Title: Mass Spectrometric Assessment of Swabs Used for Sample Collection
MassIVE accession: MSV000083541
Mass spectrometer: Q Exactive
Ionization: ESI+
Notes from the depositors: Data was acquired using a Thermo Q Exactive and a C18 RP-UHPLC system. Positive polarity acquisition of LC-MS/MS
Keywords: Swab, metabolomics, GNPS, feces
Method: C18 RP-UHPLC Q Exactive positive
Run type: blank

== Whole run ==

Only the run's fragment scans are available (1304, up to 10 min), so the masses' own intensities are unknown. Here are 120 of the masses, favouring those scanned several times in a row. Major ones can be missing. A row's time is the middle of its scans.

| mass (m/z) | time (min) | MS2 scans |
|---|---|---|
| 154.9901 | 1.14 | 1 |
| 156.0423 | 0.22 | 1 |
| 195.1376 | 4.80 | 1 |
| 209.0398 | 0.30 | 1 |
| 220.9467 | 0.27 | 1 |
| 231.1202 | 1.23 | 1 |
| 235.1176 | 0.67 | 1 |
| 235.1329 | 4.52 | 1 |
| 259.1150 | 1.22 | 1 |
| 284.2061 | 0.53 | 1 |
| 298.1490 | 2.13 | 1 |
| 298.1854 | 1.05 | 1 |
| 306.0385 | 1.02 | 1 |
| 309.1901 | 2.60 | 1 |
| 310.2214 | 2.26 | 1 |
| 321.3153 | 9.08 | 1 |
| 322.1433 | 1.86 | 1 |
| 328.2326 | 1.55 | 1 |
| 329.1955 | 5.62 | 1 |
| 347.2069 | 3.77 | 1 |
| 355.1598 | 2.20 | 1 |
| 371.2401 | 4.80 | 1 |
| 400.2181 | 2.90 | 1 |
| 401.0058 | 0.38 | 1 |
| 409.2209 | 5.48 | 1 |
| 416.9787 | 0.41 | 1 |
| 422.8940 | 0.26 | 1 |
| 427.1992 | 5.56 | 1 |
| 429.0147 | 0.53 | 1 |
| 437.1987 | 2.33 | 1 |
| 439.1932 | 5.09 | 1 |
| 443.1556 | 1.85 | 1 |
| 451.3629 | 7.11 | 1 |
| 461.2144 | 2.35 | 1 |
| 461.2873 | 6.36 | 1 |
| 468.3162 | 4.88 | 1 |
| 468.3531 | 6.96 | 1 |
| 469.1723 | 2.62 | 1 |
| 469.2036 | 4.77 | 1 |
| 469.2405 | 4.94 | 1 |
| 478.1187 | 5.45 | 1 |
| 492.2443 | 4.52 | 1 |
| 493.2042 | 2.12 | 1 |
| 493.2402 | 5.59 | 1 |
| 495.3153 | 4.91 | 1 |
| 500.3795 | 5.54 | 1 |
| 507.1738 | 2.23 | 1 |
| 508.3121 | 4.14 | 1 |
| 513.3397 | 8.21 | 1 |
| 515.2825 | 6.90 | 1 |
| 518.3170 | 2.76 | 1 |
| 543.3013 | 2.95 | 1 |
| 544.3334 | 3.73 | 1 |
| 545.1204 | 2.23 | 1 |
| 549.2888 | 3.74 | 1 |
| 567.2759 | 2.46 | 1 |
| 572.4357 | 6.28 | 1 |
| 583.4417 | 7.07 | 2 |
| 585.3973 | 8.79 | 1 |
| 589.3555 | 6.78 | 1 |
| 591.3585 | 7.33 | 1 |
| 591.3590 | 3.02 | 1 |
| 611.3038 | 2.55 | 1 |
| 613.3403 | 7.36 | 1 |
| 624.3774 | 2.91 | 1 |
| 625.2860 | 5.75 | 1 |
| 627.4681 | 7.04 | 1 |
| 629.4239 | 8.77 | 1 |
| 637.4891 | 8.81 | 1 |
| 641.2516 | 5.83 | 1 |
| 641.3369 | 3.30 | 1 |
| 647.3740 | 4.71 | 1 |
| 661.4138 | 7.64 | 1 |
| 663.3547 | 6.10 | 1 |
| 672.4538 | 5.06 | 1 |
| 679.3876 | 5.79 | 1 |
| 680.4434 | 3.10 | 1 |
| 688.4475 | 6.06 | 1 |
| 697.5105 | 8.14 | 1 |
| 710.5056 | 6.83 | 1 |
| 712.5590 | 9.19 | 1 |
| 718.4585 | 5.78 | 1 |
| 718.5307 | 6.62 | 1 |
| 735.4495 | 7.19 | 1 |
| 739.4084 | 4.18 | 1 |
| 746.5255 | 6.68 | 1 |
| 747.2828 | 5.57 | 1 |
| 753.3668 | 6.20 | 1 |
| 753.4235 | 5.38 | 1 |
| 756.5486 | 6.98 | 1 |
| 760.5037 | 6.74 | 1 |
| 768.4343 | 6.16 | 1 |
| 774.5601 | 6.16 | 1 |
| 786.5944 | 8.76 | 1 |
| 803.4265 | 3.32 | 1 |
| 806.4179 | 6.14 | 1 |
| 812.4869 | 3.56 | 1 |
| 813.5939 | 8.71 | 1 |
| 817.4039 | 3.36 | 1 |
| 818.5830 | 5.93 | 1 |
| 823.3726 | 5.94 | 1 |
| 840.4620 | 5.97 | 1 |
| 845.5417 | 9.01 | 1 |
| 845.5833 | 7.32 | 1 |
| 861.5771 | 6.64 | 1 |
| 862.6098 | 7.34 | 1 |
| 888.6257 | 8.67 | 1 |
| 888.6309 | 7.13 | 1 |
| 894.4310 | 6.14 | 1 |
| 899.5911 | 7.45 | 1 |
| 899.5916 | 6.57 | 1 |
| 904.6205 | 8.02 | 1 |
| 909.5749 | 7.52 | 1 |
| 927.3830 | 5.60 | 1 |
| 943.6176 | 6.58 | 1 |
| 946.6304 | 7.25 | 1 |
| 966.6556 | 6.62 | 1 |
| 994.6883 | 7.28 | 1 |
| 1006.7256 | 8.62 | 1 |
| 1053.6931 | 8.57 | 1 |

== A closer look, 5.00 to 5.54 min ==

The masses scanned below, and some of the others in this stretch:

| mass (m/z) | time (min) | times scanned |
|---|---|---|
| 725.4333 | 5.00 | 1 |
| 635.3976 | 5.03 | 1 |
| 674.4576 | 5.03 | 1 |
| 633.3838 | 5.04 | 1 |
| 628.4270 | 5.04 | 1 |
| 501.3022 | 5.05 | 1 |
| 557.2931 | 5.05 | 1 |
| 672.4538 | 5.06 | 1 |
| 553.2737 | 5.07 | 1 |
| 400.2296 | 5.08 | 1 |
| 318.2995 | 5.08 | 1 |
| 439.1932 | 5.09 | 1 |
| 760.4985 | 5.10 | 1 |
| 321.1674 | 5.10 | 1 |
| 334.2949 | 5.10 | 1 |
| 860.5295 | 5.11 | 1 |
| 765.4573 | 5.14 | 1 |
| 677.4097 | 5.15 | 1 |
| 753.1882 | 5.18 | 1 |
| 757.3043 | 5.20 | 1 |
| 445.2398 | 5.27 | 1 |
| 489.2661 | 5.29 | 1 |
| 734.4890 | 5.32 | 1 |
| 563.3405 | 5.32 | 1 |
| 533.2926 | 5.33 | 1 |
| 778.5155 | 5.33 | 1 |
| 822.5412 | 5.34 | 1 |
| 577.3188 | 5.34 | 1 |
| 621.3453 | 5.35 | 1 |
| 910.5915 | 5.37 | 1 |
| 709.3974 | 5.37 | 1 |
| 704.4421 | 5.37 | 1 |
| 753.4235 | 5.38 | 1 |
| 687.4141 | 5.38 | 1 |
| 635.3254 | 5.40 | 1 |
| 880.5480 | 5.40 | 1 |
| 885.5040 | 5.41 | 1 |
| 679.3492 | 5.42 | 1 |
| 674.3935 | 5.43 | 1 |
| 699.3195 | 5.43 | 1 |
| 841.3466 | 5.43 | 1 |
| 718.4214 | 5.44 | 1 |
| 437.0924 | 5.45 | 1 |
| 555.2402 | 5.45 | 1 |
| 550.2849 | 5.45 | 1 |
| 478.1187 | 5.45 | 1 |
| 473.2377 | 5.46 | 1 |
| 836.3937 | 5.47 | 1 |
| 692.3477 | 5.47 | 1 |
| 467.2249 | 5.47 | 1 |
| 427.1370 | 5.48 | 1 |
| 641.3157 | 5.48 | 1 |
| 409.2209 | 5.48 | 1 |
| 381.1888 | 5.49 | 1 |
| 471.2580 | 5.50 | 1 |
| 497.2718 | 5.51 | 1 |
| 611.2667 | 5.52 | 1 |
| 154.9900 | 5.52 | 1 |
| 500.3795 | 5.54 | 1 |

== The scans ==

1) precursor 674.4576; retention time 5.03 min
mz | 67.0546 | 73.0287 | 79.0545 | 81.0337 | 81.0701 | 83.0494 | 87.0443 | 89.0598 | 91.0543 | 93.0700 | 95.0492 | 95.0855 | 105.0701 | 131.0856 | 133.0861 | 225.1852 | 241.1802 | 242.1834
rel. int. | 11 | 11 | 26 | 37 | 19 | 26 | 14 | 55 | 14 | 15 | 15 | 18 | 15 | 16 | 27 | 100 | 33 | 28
Small ions: 89.0598 C4H9O2+, 83.0494 C5H7O+, 81.0701 C6H9+, 81.0337 C5H5O+, 79.0545 C6H7+. Commonly read as 89.0598 (polyethylene glycol unit), though other structures fit. Candidate ion formulas, none certain: C34H64N3O10+ 0.13.

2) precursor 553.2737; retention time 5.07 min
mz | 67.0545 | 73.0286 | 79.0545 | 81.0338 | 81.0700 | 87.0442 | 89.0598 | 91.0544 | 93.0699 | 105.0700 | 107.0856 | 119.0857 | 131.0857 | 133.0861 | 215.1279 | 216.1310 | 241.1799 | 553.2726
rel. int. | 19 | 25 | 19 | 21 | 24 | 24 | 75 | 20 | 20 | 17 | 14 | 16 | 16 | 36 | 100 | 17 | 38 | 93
Small ions: 89.0598 C4H9O2+, 87.0442 C4H7O2+, 81.0700 C6H9+, 81.0338 C5H5O+, 73.0286 C3H5O2+. Commonly read as 89.0598 (polyethylene glycol unit), though other structures fit.

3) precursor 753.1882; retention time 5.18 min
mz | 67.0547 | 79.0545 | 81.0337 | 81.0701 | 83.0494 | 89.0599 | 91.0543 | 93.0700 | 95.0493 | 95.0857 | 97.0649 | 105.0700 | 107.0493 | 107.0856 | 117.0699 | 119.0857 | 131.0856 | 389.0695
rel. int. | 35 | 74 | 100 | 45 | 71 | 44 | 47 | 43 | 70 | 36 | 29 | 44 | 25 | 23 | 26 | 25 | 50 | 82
Small ions: 131.0856 C10H11+, 95.0493 C6H7O+, 83.0494 C5H7O+, 81.0337 C5H5O+, 79.0545 C6H7+.

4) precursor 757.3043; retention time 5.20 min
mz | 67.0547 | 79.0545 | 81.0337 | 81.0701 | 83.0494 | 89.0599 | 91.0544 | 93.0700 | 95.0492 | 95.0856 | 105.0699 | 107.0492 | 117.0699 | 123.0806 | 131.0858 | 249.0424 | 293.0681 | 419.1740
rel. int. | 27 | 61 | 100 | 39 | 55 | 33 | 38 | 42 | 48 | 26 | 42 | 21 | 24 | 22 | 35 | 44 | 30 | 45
Small ions: 95.0492 C6H7O+, 93.0700 C7H9+, 83.0494 C5H7O+, 81.0337 C5H5O+, 79.0545 C6H7+.

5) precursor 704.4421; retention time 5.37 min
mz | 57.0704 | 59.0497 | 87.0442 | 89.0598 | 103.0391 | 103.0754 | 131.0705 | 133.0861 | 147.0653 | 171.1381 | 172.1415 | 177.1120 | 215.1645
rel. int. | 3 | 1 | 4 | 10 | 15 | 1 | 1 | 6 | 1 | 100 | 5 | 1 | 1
Fragment formulas: 171.1381 C10H19O2+, 103.0391 C4H7O3+, 89.0598 C4H9O2+, 87.0442 C4H7O2+. [M+NH4]+ of C32H62O15; best candidate, uncertain: CCCCCCCC(=O)OCCOCCOCCOCCOCCOCCOCCOCCOCCOCCOCCOCC(=O)O. Class: Carboxylic acids and derivatives.
Structure candidates for C32H62O15 [M+NH4]+, most likely first:
0.54 CCCCCCCC(=O)OCCOCCOCCOCCOCCOCCOCCOCCOCCOCCOCCOCC(=O)O
0.03 CCCCCCCC(=O)OCCOC(=O)COCCOCCOCCOCCOCCOCCOCCOCCOCCOCCO (in silico)
0.43 other

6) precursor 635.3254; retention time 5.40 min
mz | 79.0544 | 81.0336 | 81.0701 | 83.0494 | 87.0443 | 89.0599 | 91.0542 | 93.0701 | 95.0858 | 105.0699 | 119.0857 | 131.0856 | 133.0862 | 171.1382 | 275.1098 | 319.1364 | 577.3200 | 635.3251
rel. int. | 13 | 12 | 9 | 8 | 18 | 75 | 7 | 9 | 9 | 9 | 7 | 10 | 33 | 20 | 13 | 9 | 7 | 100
Assigned product ions: 275.1098 C10H20NaO7+, 171.1382 C10H19O2+, 89.0599 C4H9O2+, 87.0443 C4H7O2+. Ion formula probably C28H52NaO14+.

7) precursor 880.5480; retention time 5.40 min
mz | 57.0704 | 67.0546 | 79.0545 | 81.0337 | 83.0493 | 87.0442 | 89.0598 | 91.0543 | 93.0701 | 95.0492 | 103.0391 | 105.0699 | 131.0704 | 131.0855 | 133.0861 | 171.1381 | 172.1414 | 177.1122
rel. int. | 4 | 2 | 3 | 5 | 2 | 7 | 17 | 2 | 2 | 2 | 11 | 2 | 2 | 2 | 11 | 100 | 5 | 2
Fragment formulas: 171.1381 C10H19O2+, 103.0391 C4H7O3+, 89.0598 C4H9O2+, 87.0442 C4H7O2+. Ion formula probably C40H82NO19+.
Structure candidates for C40H78O19 [M+NH4]+, most likely first:
0.07 CCCCCCCC(=O)OCCOCCOCCOCCOCCOCCOCCOCCOCCOCCOCCOCCOCCOCCOCCOCC(=O)O (in silico)
0.03 CCCCC(CC)C(=O)OCCOCCOCCOCCOCCOCCOCCOCCOCCOCCOCCOCCOCCOCCOCCOCC(=O)O (in silico)
0.90 other

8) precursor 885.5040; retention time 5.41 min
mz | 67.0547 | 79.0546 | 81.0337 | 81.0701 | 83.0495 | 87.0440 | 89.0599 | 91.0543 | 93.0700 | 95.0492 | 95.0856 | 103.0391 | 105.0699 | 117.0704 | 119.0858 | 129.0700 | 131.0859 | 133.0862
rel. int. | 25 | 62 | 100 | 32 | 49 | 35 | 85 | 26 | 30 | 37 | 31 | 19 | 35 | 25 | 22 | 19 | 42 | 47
Small ions: 131.0859 C10H11+, 89.0599 C4H9O2+, 83.0495 C5H7O+, 81.0337 C5H5O+, 79.0546 C6H7+. Commonly read as 89.0599 (polyethylene glycol unit), though other structures fit.

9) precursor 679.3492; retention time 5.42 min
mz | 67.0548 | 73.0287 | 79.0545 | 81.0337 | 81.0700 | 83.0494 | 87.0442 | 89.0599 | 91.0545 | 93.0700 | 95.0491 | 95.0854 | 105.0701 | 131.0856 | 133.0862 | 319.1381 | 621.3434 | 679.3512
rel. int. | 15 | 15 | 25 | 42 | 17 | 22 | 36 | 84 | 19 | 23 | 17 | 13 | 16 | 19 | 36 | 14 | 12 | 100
Small ions: 93.0700 C7H9+, 89.0599 C4H9O2+, 87.0442 C4H7O2+, 81.0337 C5H5O+, 79.0545 C6H7+. Commonly read as 89.0599 (polyethylene glycol unit), though other structures fit. Candidate ion formulas, none certain: C39H51O10+ 0.26; C27H55N2O17+ 0.15.

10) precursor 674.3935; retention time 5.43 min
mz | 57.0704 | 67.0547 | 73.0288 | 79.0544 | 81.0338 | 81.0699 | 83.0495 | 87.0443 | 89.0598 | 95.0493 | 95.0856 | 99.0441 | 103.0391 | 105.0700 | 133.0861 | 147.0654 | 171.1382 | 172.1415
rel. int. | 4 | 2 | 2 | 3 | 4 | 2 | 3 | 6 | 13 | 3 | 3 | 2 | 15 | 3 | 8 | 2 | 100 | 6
Small ions: 171.1382 C10H19O2+, 103.0391 C4H7O3+, 89.0598 C4H9O2+, 87.0443 C4H7O2+.

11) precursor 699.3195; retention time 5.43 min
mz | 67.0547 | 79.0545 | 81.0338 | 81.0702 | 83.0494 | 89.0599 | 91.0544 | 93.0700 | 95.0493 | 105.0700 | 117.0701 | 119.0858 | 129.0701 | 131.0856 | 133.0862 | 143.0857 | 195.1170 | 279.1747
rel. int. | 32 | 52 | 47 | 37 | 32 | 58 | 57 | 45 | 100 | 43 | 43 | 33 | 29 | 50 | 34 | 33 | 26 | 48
Ion formula probably C34H51O15+. This scan alone may not settle the call.

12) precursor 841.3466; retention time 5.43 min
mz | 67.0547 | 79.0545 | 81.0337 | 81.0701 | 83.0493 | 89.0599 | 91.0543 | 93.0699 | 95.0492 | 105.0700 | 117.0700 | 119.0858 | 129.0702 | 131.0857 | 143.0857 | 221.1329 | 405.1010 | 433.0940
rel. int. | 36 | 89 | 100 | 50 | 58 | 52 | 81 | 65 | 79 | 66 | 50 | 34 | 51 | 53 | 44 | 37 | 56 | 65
Small ions: 105.0700 C8H9+, 95.0492 C6H7O+, 91.0543 C7H7+, 81.0337 C5H5O+, 79.0545 C6H7+. Commonly read as 91.0543 (benzyl or tropylium), though other structures fit.

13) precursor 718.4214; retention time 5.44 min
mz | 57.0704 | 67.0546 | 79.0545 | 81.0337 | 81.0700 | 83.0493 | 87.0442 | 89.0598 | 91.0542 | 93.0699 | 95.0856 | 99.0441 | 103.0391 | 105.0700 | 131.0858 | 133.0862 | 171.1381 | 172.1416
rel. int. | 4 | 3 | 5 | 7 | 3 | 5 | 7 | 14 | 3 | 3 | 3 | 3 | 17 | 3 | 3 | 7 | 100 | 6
Candidate ion formulas, none certain: C32H64NO16+ 0.52. The first would be C32H60O16 as [M+NH4]+. Assuming C32H64NO16+: peaks explained: 171.1381 C10H19O2+, 103.0391 C4H7O3+.

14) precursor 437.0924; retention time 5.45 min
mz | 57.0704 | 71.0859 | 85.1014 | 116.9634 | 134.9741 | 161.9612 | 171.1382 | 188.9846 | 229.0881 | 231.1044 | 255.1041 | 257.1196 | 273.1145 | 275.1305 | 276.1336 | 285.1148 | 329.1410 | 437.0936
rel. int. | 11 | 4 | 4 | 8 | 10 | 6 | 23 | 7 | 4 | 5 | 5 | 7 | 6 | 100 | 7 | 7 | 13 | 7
Small ions: 171.1382 C10H19O2+, 57.0704 C4H9+.

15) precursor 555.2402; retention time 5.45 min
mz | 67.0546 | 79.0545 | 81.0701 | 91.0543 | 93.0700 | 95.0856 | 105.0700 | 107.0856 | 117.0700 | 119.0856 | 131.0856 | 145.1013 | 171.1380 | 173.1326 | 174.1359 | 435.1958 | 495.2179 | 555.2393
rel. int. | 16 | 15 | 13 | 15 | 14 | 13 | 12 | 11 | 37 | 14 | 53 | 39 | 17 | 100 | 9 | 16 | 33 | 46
Likely formula C25H40O12 ([M+Na]+, ion C25H40NaO12+). Another ion of the same compound would help confirm this.

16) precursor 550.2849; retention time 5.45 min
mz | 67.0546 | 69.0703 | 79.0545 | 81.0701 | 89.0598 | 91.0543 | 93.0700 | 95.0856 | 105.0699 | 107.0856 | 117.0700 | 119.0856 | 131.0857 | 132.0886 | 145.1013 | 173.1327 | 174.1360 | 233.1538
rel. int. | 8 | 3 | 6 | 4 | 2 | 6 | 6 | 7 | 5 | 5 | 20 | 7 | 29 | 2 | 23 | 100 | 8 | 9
Comes out with scan 15, and together they fit one molecule, C25H40O12, as [M+Na]+ there and [M+NH4]+ here. The ion is then C25H44NO12+.

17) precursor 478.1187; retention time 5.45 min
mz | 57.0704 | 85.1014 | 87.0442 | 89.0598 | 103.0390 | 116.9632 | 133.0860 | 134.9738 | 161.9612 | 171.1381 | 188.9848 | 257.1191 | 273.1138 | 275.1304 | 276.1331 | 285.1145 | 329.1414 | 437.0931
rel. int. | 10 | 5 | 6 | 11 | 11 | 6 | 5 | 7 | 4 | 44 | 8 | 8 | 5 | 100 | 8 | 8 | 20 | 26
Small ions: 171.1381 C10H19O2+, 103.0390 C4H7O3+, 89.0598 C4H9O2+, 87.0442 C4H7O2+, 57.0704 C4H9+.

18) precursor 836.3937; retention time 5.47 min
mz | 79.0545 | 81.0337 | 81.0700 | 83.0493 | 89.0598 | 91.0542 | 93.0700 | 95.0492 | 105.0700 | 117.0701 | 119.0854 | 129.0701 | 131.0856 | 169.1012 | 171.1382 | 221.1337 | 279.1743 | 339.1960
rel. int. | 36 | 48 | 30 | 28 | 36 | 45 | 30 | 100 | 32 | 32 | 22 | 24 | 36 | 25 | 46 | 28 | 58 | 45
Small ions: 171.1382 C10H19O2+, 95.0492 C6H7O+, 91.0542 C7H7+, 89.0598 C4H9O2+, 81.0337 C5H5O+. Commonly read as 91.0542 (benzyl or tropylium), 89.0598 (polyethylene glycol unit), though other structures fit.

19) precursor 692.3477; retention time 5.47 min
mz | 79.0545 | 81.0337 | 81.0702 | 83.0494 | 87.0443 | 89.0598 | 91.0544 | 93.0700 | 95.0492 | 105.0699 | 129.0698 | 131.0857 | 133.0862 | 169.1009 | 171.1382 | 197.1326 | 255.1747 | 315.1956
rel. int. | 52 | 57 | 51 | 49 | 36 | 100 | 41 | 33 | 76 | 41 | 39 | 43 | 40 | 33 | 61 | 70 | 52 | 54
Candidate ion formulas, none certain: C32H54NO15+ 0.55. The first would be C32H50O15 as [M+NH4]+. Assuming C32H54NO15+: fragment formulas: 315.1956 C20H27O3+, 197.1326 C15H17+, 171.1382 C10H19O2+, 95.0492 C6H7O+, 89.0598 C4H9O2+, 81.0337 C5H5O+.

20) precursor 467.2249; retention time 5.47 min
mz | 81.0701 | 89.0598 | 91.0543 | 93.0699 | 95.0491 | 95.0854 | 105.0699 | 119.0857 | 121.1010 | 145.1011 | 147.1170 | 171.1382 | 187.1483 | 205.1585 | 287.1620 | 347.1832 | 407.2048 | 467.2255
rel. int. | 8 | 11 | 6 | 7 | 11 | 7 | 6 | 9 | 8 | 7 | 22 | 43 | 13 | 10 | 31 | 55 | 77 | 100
Precursor loses C2H4O2 to 407.2048, C6H12O6 to 287.1620. Assigned product ions: 407.2048 C20H32NaO7+, 347.1832 C18H28NaO5+, 171.1382 C10H19O2+. Likely formula C22H36O9 ([M+Na]+, ion C22H36NaO9+).

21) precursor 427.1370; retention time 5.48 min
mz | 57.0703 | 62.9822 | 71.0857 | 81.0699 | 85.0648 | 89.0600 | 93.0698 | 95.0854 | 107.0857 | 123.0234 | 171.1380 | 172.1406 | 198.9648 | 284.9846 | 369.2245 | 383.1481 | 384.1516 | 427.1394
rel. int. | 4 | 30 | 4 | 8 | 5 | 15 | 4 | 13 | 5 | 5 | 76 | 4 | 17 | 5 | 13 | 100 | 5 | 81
Precursor loses CO2 to 383.1481. Small ions: 171.1380 C10H19O2+, 107.0857 C8H11+, 95.0854 C7H11+, 89.0600 C4H9O2+, 81.0699 C6H9+. Commonly read as 89.0600 (polyethylene glycol unit), though other structures fit.

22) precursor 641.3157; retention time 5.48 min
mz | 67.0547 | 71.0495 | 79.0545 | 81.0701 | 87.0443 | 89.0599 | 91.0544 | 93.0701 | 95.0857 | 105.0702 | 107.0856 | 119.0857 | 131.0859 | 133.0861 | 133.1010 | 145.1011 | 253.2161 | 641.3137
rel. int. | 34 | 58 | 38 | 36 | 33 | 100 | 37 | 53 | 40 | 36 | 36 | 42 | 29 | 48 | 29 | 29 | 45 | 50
Candidate ion formulas, none certain: C32H49O13+ 0.58. The first would be C32H48O13 as [M+H]+. Assuming C32H49O13+: assigned ions: 253.2161 C16H29O2+, 93.0701 C7H9+, 89.0599 C4H9O2+, 71.0495 C4H7O+.

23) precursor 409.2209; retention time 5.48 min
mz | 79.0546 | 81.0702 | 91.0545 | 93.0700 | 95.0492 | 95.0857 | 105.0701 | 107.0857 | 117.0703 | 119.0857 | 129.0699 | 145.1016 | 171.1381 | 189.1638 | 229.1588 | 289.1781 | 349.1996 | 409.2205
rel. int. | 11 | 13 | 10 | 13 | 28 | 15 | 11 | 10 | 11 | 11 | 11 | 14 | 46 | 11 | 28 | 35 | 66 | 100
Precursor loses C2H4O2 to 349.1996, C6H12O6 to 229.1588. Likely formula C20H34O7 ([M+Na]+, ion C20H34NaO7+). This scan alone may not settle the call.

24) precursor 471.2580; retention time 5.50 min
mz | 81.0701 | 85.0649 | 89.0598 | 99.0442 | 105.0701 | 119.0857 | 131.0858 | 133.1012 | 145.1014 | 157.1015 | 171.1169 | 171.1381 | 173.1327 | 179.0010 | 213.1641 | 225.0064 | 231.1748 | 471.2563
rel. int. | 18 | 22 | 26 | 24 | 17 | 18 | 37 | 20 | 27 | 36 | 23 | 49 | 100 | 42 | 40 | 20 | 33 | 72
Small ions: 173.1327 C13H17+, 171.1381 C10H19O2+, 157.1015 C12H13+, 145.1014 C11H13+, 131.0858 C10H11+.

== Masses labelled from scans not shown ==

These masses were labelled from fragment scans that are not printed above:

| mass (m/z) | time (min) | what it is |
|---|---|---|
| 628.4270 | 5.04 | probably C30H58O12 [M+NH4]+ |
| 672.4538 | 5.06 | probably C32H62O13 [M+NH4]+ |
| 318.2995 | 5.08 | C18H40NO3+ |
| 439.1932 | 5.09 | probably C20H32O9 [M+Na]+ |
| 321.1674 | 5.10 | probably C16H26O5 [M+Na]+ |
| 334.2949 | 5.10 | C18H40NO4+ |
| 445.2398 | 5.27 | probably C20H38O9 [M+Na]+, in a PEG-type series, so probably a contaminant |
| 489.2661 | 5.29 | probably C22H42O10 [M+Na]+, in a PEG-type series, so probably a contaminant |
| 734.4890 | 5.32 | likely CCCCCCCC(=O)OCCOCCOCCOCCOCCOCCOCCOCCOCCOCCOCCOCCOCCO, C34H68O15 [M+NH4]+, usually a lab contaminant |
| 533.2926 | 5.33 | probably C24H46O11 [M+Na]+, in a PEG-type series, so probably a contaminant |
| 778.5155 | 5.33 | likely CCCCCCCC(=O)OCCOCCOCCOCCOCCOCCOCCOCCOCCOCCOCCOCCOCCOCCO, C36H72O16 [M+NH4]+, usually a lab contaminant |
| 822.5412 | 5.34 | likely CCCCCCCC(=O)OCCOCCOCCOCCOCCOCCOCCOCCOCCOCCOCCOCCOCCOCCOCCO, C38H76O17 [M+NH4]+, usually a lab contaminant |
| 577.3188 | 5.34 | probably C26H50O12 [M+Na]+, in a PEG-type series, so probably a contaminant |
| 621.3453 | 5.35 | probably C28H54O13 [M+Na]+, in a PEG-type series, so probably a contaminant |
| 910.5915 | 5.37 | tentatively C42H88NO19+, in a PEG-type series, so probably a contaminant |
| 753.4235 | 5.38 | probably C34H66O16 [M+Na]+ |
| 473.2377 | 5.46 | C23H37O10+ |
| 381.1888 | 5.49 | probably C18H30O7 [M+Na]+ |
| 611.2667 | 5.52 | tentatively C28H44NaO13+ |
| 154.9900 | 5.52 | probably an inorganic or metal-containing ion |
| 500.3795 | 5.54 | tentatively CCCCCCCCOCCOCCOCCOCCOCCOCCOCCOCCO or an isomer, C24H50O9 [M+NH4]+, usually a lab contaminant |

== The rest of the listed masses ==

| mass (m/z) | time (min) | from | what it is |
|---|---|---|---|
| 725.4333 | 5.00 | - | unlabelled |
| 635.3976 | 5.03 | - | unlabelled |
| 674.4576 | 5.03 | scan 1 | unlabelled |
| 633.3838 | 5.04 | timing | probably [M+Na]+ of the molecule that gives 628.4270 (C30H58O12) |
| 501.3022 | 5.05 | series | likely a PEG-type polymer or detergent, one of a series 44.026 Da apart in neutral mass |
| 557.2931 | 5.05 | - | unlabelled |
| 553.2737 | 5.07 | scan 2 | unlabelled |
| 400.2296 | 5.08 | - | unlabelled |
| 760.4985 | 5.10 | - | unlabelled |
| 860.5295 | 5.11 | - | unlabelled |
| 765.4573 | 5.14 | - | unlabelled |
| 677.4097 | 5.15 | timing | probably [M+Na]+ of the molecule that gives 672.4538 (C32H62O13) |
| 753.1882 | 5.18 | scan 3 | unlabelled |
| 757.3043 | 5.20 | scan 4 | unlabelled |
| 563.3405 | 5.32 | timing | probably [M+H-2H2O]+ of the molecule that gives 621.3453 (C28H54O13), in a PEG-type series, so probably a contaminant |
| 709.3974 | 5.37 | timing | probably [M+Na]+ of the molecule that gives 704.4421 (C32H62O15), usually a lab contaminant |
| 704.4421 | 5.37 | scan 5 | tentatively CCCCCCCC(=O)OCCOCCOCCOCCOCCOCCOCCOCCOCCOCCOCCOCC(=O)O, C32H62O15 [M+NH4]+, usually a lab contaminant |
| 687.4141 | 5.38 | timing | probably [M+H]+ of the molecule that gives 704.4421 (C32H62O15), usually a lab contaminant |
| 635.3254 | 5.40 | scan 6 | tentatively C28H52NaO14+ |
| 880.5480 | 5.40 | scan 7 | tentatively C40H82NO19+, in a PEG-type series, so probably a contaminant |
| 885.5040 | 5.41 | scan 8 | unlabelled |
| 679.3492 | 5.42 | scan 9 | unlabelled |
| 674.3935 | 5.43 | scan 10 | unlabelled |
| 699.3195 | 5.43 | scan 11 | tentatively C34H51O15+ |
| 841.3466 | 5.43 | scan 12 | unlabelled |
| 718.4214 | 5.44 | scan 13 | unlabelled |
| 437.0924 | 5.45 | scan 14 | unlabelled |
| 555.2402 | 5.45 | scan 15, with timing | probably [M+Na]+ of the molecule that gives 550.2849 (C25H40O12) |
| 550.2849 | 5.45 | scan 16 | probably C25H40O12 [M+NH4]+ |
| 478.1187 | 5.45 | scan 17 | unlabelled |
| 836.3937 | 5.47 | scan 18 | unlabelled |
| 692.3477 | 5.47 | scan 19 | unlabelled |
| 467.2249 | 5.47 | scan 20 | probably C22H36O9 [M+Na]+ |
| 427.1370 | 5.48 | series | likely a PEG-type polymer or detergent, one of a series 44.026 Da apart in neutral mass |
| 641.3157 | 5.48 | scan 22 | unlabelled |
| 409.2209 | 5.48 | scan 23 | probably C20H34O7 [M+Na]+ |
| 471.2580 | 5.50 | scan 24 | unlabelled |
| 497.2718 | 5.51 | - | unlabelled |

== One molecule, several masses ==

- At 5.04 min, 2 masses probably come from one molecule, C30H58O12: 628.4270 [M+NH4]+ and 633.3838 [M+Na]+.
- At 5.06 min, 2 masses probably come from one molecule, C32H62O13: 672.4538 [M+NH4]+ and 677.4097 [M+Na]+.
- At 5.35 min, 2 masses probably come from one molecule, C28H54O13, in a PEG-type series, so probably a contaminant: 621.3453 [M+Na]+ and 563.3405 [M+H-2H2O]+.
- At 5.37 min, 3 masses probably come from one molecule, tentatively CCCCCCCC(=O)OCCOCCOCCOCCOCCOCCOCCOCCOCCOCCOCCOCC(=O)O (C32H62O15), usually a lab contaminant: 704.4421 [M+NH4]+, 687.4141 [M+H]+ and 709.3974 [M+Na]+.
- At 5.45 min, 2 masses probably come from one molecule, C25H40O12: 550.2849 [M+NH4]+ and 555.2402 [M+Na]+.